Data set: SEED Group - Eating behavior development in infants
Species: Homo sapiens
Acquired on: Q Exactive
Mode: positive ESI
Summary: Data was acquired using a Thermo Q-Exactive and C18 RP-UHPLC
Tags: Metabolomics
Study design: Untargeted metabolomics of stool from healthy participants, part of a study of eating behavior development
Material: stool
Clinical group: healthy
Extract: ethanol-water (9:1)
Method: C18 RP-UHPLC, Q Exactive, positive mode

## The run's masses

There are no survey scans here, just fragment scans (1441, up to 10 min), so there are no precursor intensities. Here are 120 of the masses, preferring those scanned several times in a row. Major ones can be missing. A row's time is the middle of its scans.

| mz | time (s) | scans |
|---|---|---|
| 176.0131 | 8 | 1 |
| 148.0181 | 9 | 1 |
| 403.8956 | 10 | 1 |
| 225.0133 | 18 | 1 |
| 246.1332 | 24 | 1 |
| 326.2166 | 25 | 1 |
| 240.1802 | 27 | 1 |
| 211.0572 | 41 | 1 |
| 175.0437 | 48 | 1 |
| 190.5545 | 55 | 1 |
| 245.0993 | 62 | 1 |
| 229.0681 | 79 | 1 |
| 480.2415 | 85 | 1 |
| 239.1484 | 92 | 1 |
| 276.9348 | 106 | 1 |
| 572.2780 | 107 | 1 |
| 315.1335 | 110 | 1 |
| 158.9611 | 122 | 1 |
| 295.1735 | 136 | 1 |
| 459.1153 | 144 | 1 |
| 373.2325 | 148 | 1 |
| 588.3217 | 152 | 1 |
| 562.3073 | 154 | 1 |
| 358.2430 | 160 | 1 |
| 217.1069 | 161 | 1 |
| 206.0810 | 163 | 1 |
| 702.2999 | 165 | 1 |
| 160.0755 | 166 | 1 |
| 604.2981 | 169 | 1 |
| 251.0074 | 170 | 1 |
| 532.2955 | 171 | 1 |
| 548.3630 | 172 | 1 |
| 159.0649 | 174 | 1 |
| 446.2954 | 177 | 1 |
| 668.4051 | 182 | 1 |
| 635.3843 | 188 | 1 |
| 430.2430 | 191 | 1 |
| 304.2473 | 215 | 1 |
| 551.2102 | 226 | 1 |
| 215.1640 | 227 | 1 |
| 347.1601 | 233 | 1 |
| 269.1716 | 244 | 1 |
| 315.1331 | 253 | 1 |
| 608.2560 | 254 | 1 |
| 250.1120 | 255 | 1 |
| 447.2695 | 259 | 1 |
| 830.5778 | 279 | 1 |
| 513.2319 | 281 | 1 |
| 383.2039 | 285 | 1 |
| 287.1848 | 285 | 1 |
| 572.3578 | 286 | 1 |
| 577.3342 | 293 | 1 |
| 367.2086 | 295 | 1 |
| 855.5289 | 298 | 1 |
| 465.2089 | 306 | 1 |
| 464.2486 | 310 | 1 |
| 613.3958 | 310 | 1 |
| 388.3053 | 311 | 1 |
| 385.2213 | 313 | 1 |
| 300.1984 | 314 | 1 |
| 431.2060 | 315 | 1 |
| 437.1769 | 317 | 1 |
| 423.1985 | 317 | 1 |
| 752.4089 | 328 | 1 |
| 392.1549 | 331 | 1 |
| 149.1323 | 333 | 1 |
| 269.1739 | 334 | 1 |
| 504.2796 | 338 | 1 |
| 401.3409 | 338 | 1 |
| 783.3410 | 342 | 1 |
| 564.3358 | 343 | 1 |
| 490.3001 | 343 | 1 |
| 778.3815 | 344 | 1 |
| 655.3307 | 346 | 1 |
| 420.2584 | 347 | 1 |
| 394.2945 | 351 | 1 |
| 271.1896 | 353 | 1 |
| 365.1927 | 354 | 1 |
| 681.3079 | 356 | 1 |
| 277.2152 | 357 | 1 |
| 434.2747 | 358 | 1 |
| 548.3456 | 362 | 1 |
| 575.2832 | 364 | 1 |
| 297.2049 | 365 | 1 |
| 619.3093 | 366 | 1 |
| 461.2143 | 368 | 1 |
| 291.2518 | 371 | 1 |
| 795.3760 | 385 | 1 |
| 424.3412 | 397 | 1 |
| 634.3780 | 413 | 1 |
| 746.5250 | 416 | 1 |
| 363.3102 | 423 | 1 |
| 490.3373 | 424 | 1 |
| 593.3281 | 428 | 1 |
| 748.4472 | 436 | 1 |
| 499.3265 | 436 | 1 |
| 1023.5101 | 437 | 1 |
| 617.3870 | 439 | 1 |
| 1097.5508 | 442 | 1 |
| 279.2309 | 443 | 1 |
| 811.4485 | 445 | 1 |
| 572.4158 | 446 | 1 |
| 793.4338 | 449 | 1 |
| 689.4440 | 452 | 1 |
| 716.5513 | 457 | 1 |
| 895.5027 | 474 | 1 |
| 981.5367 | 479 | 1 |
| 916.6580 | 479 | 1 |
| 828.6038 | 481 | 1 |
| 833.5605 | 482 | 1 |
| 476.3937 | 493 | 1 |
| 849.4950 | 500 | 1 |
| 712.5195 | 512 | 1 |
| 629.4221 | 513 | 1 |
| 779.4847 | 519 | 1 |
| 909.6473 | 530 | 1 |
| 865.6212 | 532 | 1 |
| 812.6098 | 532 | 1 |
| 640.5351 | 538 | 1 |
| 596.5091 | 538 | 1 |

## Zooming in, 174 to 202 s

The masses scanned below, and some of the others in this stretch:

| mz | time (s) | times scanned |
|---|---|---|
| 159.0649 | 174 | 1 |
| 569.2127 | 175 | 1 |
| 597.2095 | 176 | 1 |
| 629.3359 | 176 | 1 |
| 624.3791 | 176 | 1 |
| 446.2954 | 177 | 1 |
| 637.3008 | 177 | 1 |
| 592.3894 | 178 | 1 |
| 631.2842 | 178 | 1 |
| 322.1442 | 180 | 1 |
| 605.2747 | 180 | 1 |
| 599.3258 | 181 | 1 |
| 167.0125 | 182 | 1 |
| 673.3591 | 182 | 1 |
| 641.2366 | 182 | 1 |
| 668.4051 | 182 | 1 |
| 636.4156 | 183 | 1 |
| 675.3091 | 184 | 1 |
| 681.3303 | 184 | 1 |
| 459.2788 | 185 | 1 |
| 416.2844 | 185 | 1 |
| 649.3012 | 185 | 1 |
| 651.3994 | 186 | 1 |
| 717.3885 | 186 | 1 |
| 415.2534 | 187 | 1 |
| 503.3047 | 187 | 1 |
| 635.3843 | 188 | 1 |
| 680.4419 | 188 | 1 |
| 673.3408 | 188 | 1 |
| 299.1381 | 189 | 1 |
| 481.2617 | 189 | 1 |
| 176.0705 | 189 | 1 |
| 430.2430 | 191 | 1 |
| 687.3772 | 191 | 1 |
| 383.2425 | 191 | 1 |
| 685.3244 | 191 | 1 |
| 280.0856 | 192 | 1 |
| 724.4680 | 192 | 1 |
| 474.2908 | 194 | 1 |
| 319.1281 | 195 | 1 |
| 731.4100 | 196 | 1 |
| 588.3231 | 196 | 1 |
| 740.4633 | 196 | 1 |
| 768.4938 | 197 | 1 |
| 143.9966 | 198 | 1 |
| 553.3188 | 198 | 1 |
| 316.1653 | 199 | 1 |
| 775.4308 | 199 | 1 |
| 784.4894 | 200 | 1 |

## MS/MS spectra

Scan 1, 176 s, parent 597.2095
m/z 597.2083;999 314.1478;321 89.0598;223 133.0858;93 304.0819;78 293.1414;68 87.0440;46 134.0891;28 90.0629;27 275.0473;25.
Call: Fragments with one fitting formula: 89.0598 C4H9O2+, 87.0440 C4H7O2+. Formula: undetermined. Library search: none.

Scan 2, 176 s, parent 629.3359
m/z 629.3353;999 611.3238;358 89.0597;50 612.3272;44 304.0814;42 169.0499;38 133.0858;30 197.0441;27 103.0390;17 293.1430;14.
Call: Losses from the precursor: H2O to 611.3238. Fragments with one fitting formula: 89.0597 C4H9O2+. Ranked ion formulas (unconfirmed): C33H49N4O6S+ 0.22. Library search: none.

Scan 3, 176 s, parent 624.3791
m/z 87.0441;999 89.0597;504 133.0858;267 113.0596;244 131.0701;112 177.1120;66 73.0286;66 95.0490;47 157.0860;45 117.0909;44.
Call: Ion formula probably C26H58NO15+. Another ion of the same compound would help confirm this.
Peak formulas, by exact mass:
- 73.0286 C3H5O2+
- 87.0441 C4H7O2+
- 89.0597 C4H9O2+
- 95.0490 C6H7O+
- 113.0596 C6H9O2+
- 117.0909 C6H13O2+
- 131.0701 C6H11O3+
- 157.0860 C8H13O3+
- 177.1120 C8H17O4+

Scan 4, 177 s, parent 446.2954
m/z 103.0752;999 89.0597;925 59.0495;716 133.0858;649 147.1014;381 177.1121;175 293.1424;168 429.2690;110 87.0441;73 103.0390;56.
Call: [M+NH4]+ of C19H40O10, probably nonaethylene glycol monomethyl ether, COCCOCCOCCOCCOCCOCCOCCOCCOCCO. Class: Organooxygen compounds.
Peak formulas, by exact mass:
- 59.0495 C3H7O+
- 87.0441 C4H7O2+
- 89.0597 C4H9O2+
- 103.0390 C4H7O3+
- 103.0752 C5H11O2+ (*CCOCCOC)
- 147.1014 C7H15O3+ (*CCOCCOCCOC)
- 177.1121 C8H17O4+
- 429.2690 C19H41O10+ (loss of NH3)
Ranked candidates for C19H40O10 [M+NH4]+:
- nonaethylene glycol monomethyl ether, COCCOCCOCCOCCOCCOCCOCCOCCOCCO 0.74
- something else 0.26

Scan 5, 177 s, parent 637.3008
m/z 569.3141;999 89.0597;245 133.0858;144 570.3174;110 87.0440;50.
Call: Fragments with one fitting formula: 89.0597 C4H9O2+, 87.0440 C4H7O2+. Formula: undetermined. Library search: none.

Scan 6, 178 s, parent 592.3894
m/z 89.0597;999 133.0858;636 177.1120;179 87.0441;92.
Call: Likely formula C26H54O13 ([M+NH4]+, ion C26H58NO13+).
Peak formulas, by exact mass:
- 87.0441 C4H7O2+
- 89.0597 C4H9O2+
- 177.1120 C8H17O4+
Ranked candidates for C26H54O13 [M+NH4]+:
- CCOCCOCCOCCOCCOCCOCCOCCOCCOCCOCCOCCOCCO 0.43
- OCCOCCOCCOCCOCCOCCCCOCCOCCOCCOCCOCCOCCO 0.05
- something else 0.52

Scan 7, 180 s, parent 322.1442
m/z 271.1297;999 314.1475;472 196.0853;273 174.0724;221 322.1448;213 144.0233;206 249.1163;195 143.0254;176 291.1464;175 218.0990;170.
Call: Formula: undetermined. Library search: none.

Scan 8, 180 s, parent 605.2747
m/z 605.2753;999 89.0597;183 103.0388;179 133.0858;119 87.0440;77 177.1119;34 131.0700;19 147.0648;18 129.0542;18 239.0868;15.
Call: Fragments with one fitting formula: 131.0700 C6H11O3+, 103.0388 C4H7O3+, 89.0597 C4H9O2+, 87.0440 C4H7O2+. Formula: undetermined. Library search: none.

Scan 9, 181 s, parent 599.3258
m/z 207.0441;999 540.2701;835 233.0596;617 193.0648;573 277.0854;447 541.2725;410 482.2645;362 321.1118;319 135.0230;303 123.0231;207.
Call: Ion formula probably C25H52NaO14+. Another ion of the same compound would help confirm this.
Peak formulas, by exact mass:
- 193.0648 C14H9O+
- 233.0596 C16H9O2+

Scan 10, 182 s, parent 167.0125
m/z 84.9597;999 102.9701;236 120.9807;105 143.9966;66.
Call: Likely calcium adduct ion: CaC5H7N2O2+.

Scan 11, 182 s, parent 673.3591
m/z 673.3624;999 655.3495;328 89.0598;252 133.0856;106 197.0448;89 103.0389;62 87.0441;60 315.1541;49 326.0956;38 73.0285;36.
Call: Losses from the precursor: H2O to 655.3495. Fragments with one fitting formula: 103.0389 C4H7O3+, 89.0598 C4H9O2+, 87.0441 C4H7O2+, 73.0285 C3H5O2+. Formula: undetermined. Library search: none.

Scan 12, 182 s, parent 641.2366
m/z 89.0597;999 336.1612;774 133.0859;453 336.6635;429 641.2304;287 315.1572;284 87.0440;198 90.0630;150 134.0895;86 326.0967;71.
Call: Fragments with one fitting formula: 89.0597 C4H9O2+, 87.0440 C4H7O2+. Formula: undetermined. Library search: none.

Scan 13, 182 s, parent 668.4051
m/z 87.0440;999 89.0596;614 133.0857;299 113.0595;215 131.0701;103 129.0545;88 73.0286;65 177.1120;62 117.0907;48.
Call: Ion formula probably C28H62NO16+. Another ion of the same compound would help confirm this.
Peak formulas, by exact mass:
- 73.0286 C3H5O2+
- 87.0440 C4H7O2+
- 89.0596 C4H9O2+
- 113.0595 C6H9O2+
- 117.0907 C6H13O2+
- 129.0545 C6H9O3+
- 131.0701 C6H11O3+
- 177.1120 C8H17O4+

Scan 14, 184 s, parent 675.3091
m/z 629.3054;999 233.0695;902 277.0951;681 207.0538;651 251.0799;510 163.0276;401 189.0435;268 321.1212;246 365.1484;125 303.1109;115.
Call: Losses from the precursor: CH2O2 to 629.3054. Formula: undetermined. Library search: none.

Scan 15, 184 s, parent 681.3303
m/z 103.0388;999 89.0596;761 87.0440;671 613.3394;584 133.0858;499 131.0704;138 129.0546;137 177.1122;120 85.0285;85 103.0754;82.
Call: Fragments with one fitting formula: 131.0704 C6H11O3+, 129.0546 C6H9O3+, 103.0754 C5H11O2+, 103.0388 C4H7O3+, 89.0596 C4H9O2+, 87.0440 C4H7O2+, 85.0285 C4H5O2+. Ranked ion formulas (unconfirmed): C29H54NaO16+ 0.45. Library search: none.

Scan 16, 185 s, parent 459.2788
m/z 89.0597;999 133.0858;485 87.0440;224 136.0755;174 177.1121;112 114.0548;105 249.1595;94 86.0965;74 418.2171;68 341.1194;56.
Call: [M+H]+ of C20H42O11, probably decaethylene glycol, OCCOCCOCCOCCOCCOCCOCCOCCOCCOCCO.
Peak formulas, by exact mass:
- 87.0440 C4H7O2+
- 89.0597 C4H9O2+ (*CCOCCO)
- 177.1121 C8H17O4+ (*CCOCCOCCOCCO)
Ranked candidates for C20H42O11 [M+H]+:
- decaethylene glycol, OCCOCCOCCOCCOCCOCCOCCOCCOCCOCCO 0.87
- something else 0.13

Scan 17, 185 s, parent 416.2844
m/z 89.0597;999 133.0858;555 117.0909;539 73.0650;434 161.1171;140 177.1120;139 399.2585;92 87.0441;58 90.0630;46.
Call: [M+NH4]+ of C18H38O9, probably 3,6,9,12,15,18,21,24-octaoxahexacosan-1-ol, CCOCCOCCOCCOCCOCCOCCOCCOCCO.
Peak formulas, by exact mass:
- 73.0650 C4H9O+ (*CCOCC)
- 87.0441 C4H7O2+
- 89.0597 C4H9O2+
- 117.0909 C6H13O2+ (*CCOCCOCC)
- 161.1171 C8H17O3+ (*CCOCCOCCOCC)
- 177.1120 C8H17O4+
- 399.2585 C18H39O9+ (loss of NH3)
Ranked candidates for C18H38O9 [M+NH4]+:
- 3,6,9,12,15,18,21,24-octaoxahexacosan-1-ol, CCOCCOCCOCCOCCOCCOCCOCCOCCO 0.74
- something else 0.26

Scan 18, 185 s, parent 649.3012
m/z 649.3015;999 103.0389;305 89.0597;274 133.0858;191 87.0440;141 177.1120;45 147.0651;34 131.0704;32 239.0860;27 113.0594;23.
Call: Fragments with one fitting formula: 147.0651 C6H11O4+, 131.0704 C6H11O3+, 113.0594 C6H9O2+, 103.0389 C4H7O3+, 89.0597 C4H9O2+, 87.0440 C4H7O2+. Ranked ion formulas (unconfirmed): C25H49N2O17+ 0.36. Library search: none.

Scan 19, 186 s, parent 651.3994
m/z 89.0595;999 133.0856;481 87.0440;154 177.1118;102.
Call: Likely formula C28H56O15 ([M+NH4]+, ion C28H60NO15+). The selected precursor is its M+1 isotope peak.

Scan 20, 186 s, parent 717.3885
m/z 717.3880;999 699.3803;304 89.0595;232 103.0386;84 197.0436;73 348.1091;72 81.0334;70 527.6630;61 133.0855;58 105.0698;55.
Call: Losses from the precursor: H2O to 699.3803. Fragments with one fitting formula: 105.0698 C8H9+, 103.0386 C4H7O3+, 89.0595 C4H9O2+, 81.0334 C5H5O+. Ranked ion formulas (unconfirmed): C33H57N4O13+ 0.09. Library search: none.

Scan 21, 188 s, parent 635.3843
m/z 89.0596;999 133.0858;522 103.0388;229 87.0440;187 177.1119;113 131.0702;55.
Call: [M+H]+ of C28H58O15, probably HO-PEG14-OH, OCCOCCOCCOCCOCCOCCOCCOCCOCCOCCOCCOCCOCCOCCO. Class: Organooxygen compounds.
Peak formulas, by exact mass:
- 87.0440 C4H7O2+
- 89.0596 C4H9O2+ (*CCOCCO)
- 103.0388 C4H7O3+
- 131.0702 C6H11O3+
- 177.1119 C8H17O4+ (*CCOCCOCCOCCO)
Ranked candidates for C28H58O15 [M+H]+:
- HO-PEG14-OH, OCCOCCOCCOCCOCCOCCOCCOCCOCCOCCOCCOCCOCCOCCO 0.82
- something else 0.18

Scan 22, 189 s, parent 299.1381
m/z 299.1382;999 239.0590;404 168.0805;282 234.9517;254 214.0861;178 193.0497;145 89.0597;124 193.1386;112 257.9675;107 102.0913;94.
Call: Ion formula probably C17H19N2O3+. This spectrum alone may not be enough to confirm it.

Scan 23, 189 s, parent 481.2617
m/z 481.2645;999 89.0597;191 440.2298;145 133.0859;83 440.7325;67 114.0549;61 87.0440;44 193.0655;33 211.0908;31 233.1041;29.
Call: Comes out with scan 16, and together they fit one molecule, C20H42O11, as [M+H]+ there and [M+Na]+ here. Without that clue: Fragments with one fitting formula: 114.0549 C5H8NO2+, 89.0597 C4H9O2+, 87.0440 C4H7O2+. Formula: undetermined. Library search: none.

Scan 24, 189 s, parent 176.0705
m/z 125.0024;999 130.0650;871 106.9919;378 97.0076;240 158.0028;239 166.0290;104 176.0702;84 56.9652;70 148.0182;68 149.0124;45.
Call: Likely formula C10H9NO2 ([M+H]+, ion C10H10NO2+). Much of the strong signal is not assigned to this ion.

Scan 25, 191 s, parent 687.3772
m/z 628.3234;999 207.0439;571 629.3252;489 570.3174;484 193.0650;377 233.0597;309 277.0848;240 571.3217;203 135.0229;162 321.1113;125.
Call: Ion formula probably C29H60NaO16+. Another ion of the same compound would help confirm this.

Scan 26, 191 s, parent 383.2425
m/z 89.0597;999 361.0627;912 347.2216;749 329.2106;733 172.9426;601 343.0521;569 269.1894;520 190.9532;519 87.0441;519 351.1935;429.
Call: Ion formula probably C21H35O6+.
Peak formulas, by exact mass:
- 87.0441 C4H7O2+
- 269.1894 C19H25O+
- 329.2106 C21H29O3+ (loss of 3 H2O)
- 347.2216 C21H31O4+ (loss of 2 H2O)
Ranked candidates for C21H34O6 [M+H]+:
- Sarcostin, CC(O)C1(O)CCC2(O)C3(O)CC=C4CC(O)CCC4(C)C3CC(O)C12C 0.14
- COC(=O)C1(C)CCCC2(C)C1C(O)C(O)C13CC(CCC21)C(O)(CO)C3 0.06
- CC12CCC(O)CC1(O)C(O)CC1C3CCC4C(O)(CO)OCC34CCC12 0.04
- CC12CCC(O)CC1C(O)CC1C2C(=O)CC2(C)C1CCC2(O)C(O)CO 0.04
- something else 0.72

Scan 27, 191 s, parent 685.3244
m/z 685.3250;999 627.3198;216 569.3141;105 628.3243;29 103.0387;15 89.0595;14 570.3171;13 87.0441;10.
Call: Fragments with one fitting formula: 103.0387 C4H7O3+, 89.0595 C4H9O2+. Formula: undetermined. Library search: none.

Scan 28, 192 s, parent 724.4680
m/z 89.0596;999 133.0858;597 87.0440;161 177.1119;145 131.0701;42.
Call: Ion formula probably C32H70NO16+.
Peak formulas, by exact mass:
- 87.0440 C4H7O2+
- 89.0596 C4H9O2+
- 131.0701 C6H11O3+
- 177.1119 C8H17O4+
Ranked candidates for C32H66O16 [M+NH4]+:
- OCCOCCOCCOCCOCCOCCOCCOCCCCOCCOCCOCCOCCOCCOCCOCCO (in silico) 0.11
- CCOCCOCCOCCOCCOCCOCCOCCOCCOCCOCCOCCOCCOCCOCCOCCO 0.04
- something else 0.85

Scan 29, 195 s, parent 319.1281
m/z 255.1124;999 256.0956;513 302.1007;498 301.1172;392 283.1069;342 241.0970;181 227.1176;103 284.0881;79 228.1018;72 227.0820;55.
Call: Likely formula C16H18N2O5 ([M+H]+, ion C16H19N2O5+).
Peak formulas, by exact mass:
- 227.0820 C13H11N2O2+ (loss of C3H8O3)
- 227.1176 C14H15N2O+ (loss of C2H4O4)
- 228.1018 C14H14NO2+ (loss of C2H5NO3)
- 241.0970 C14H13N2O2+ (loss of C2H6O3)
- 255.1124 C15H15N2O2+ (loss of CH2O2 + H2O)
- 256.0956 C15H14NO3+ (loss of CH5NO2)
- 283.1069 C16H15N2O3+ (loss of 2 H2O)
- 301.1172 C16H17N2O4+ (loss of H2O)
Ranked candidates for C16H18N2O5 [M+H]+:
- C=CC1=C(C)C(=O)NC1=CC1(O)NC(=O)C(CCC(=O)O)=C1C 0.16
- C=CC1=C(C)C(=O)NC1(O)C=C1NC(=O)C(CCC(=O)O)=C1C 0.15
- C=CC1=C(C)C(O)(C=C2NC(=O)C(CCC(=O)O)=C2C)NC1=O 0.12
- C=CC1=C(C)C(=CC2(O)NC(=O)C(CCC(=O)O)=C2C)NC1=O 0.12
- something else 0.45

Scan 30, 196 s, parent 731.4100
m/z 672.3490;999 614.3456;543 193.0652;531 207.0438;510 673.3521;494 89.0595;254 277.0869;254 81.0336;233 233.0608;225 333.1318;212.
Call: Fragments with one fitting formula: 89.0595 C4H9O2+, 81.0336 C5H5O+. Ranked ion formulas (unconfirmed): C39H59N2O11+ 0.19. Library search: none.

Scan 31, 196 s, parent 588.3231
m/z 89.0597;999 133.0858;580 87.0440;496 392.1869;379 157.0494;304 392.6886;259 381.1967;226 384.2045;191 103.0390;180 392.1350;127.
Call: Fragments with one fitting formula: 157.0494 C7H9O4+, 103.0390 C4H7O3+, 89.0597 C4H9O2+, 87.0440 C4H7O2+. Formula: undetermined. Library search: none.

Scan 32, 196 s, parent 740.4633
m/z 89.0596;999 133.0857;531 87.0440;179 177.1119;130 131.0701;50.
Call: [M+NH4]+ of C32H66O17, probably HO-PEG16-OH, OCCOCCOCCOCCOCCOCCOCCOCCOCCOCCOCCOCCOCCOCCOCCOCCO.
Peak formulas, by exact mass:
- 87.0440 C4H7O2+
- 89.0596 C4H9O2+ (*CCOCCO)
- 131.0701 C6H11O3+
- 177.1119 C8H17O4+ (*CCOCCOCCOCCO)
Ranked candidates for C32H66O17 [M+NH4]+:
- HO-PEG16-OH, OCCOCCOCCOCCOCCOCCOCCOCCOCCOCCOCCOCCOCCOCCOCCOCCO 0.84
- something else 0.16

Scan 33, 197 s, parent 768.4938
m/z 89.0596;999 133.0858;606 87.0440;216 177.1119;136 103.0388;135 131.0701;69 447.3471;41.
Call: Likely formula C34H70O17 ([M+NH4]+, ion C34H74NO17+). Class: Organooxygen compounds.
Peak formulas, by exact mass:
- 87.0440 C4H7O2+
- 89.0596 C4H9O2+
- 103.0388 C4H7O3+
- 131.0701 C6H11O3+
- 177.1119 C8H17O4+
Ranked candidates for C34H70O17 [M+NH4]+:
- CCOCCOCCOCCOCCOCCOCCOCCOCCOCCOCCOCCOCCOCCOCCOCCOCCO (in silico) 0.14
- something else 0.86

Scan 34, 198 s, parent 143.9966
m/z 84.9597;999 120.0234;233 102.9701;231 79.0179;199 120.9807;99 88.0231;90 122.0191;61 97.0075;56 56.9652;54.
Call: Likely inorganic or metal-containing ion.

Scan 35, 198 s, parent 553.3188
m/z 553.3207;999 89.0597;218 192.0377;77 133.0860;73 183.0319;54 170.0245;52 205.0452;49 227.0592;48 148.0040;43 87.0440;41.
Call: Fragments with one fitting formula: 89.0597 C4H9O2+, 87.0440 C4H7O2+. Formula: undetermined. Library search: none.

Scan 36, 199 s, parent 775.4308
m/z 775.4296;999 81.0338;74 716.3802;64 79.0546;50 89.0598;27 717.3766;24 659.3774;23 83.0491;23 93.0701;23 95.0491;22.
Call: Fragments with one fitting formula: 95.0491 C6H7O+, 93.0701 C7H9+, 89.0598 C4H9O2+, 83.0491 C5H7O+, 81.0338 C5H5O+, 79.0546 C6H7+. Formula: undetermined. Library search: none.

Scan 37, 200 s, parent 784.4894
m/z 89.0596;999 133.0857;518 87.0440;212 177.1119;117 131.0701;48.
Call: [M+NH4]+ of C34H70O18, probably HO-PEG17-OH, OCCOCCOCCOCCOCCOCCOCCOCCOCCOCCOCCOCCOCCOCCOCCOCCOCCO. Class: Organooxygen compounds.
Peak formulas, by exact mass:
- 87.0440 C4H7O2+
- 89.0596 C4H9O2+ (*CCOCCO)
- 131.0701 C6H11O3+
- 177.1119 C8H17O4+ (*CCOCCOCCOCCO)
Ranked candidates for C34H70O18 [M+NH4]+:
- HO-PEG17-OH, OCCOCCOCCOCCOCCOCCOCCOCCOCCOCCOCCOCCOCCOCCOCCOCCOCCO 0.87
- something else 0.13

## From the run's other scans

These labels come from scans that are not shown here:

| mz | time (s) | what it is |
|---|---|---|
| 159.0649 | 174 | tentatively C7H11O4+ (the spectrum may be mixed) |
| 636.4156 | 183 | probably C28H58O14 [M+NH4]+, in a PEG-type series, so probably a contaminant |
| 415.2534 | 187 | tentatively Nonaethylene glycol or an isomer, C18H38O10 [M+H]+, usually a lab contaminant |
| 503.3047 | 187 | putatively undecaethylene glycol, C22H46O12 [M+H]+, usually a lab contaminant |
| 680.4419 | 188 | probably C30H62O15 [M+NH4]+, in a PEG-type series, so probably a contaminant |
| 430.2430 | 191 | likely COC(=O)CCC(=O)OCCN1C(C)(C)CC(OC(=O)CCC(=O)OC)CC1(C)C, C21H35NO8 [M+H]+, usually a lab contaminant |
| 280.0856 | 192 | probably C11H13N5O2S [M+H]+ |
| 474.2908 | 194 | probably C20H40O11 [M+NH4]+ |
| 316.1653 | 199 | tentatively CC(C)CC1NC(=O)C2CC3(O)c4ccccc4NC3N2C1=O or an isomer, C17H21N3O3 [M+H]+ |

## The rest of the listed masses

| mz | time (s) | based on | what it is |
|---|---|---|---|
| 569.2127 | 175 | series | likely a PEG-type polymer or detergent, one of a series with steps of C2H4O |
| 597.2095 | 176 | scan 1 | unknown |
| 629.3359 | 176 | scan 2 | unknown |
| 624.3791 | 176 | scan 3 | tentatively C26H58NO15+, in a PEG-type series, so probably a contaminant |
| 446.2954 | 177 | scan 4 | likely nonaethylene glycol monomethyl ether, C19H40O10 [M+NH4]+, usually a lab contaminant |
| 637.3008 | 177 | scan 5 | unknown |
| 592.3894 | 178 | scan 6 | probably C26H54O13 [M+NH4]+, in a PEG-type series, so probably a contaminant |
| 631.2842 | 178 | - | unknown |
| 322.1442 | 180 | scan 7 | unknown |
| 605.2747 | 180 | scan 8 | unknown |
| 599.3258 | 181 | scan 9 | tentatively C25H52NaO14+ |
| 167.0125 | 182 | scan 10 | probably a calcium adduct ion |
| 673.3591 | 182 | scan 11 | unknown |
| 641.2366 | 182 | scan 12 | unknown |
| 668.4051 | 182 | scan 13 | tentatively C28H62NO16+, in a PEG-type series, so probably a contaminant |
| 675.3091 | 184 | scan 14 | unknown |
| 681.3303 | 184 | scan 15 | unknown |
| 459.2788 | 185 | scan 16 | likely decaethylene glycol, C20H42O11 [M+H]+, usually a lab contaminant |
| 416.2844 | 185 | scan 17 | likely 3,6,9,12,15,18,21,24-octaoxahexacosan-1-ol, C18H38O9 [M+NH4]+, usually a lab contaminant |
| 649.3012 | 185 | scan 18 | unknown |
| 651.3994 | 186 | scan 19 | perhaps an isotope peak of C28H60NO15+ |
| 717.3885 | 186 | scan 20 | unknown |
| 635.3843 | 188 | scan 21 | likely HO-PEG14-OH, C28H58O15 [M+H]+, usually a lab contaminant |
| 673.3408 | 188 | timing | probably [M+K]+ of the molecule that gives 635.3843 (likely HO-PEG14-OH), usually a lab contaminant |
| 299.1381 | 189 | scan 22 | tentatively C17H19N2O3+ |
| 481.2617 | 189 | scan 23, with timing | probably [M+Na]+ of the molecule that gives 459.2788 (likely decaethylene glycol), usually a lab contaminant |
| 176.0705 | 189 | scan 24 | probably C10H9NO2 [M+H]+ (the spectrum may be mixed) |
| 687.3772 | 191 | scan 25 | tentatively C29H60NaO16+ |
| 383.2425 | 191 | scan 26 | tentatively C21H35O6+ |
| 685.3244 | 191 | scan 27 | unknown |
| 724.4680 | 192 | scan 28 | tentatively C32H70NO16+, in a PEG-type series, so probably a contaminant |
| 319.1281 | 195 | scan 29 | probably C16H18N2O5 [M+H]+ |
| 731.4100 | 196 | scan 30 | unknown |
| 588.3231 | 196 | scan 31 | unknown |
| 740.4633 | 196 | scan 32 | likely HO-PEG16-OH, C32H66O17 [M+NH4]+, usually a lab contaminant |
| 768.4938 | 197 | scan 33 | probably C34H70O17 [M+NH4]+, in a PEG-type series, so probably a contaminant |
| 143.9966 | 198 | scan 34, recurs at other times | probably an inorganic or metal-containing ion (perhaps background, or a peak's tail) |
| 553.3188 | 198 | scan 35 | unknown |
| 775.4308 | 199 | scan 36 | unknown |
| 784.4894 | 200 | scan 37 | likely HO-PEG17-OH, C34H70O18 [M+NH4]+, usually a lab contaminant |

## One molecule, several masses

- At 185 s, 2 masses probably come from one molecule, likely decaethylene glycol (C20H42O11), usually a lab contaminant: 459.2788 [M+H]+ and 481.2617 [M+Na]+.
- At 188 s, 2 masses probably come from one molecule, likely HO-PEG14-OH (C28H58O15), usually a lab contaminant: 635.3843 [M+H]+ and 673.3408 [M+K]+.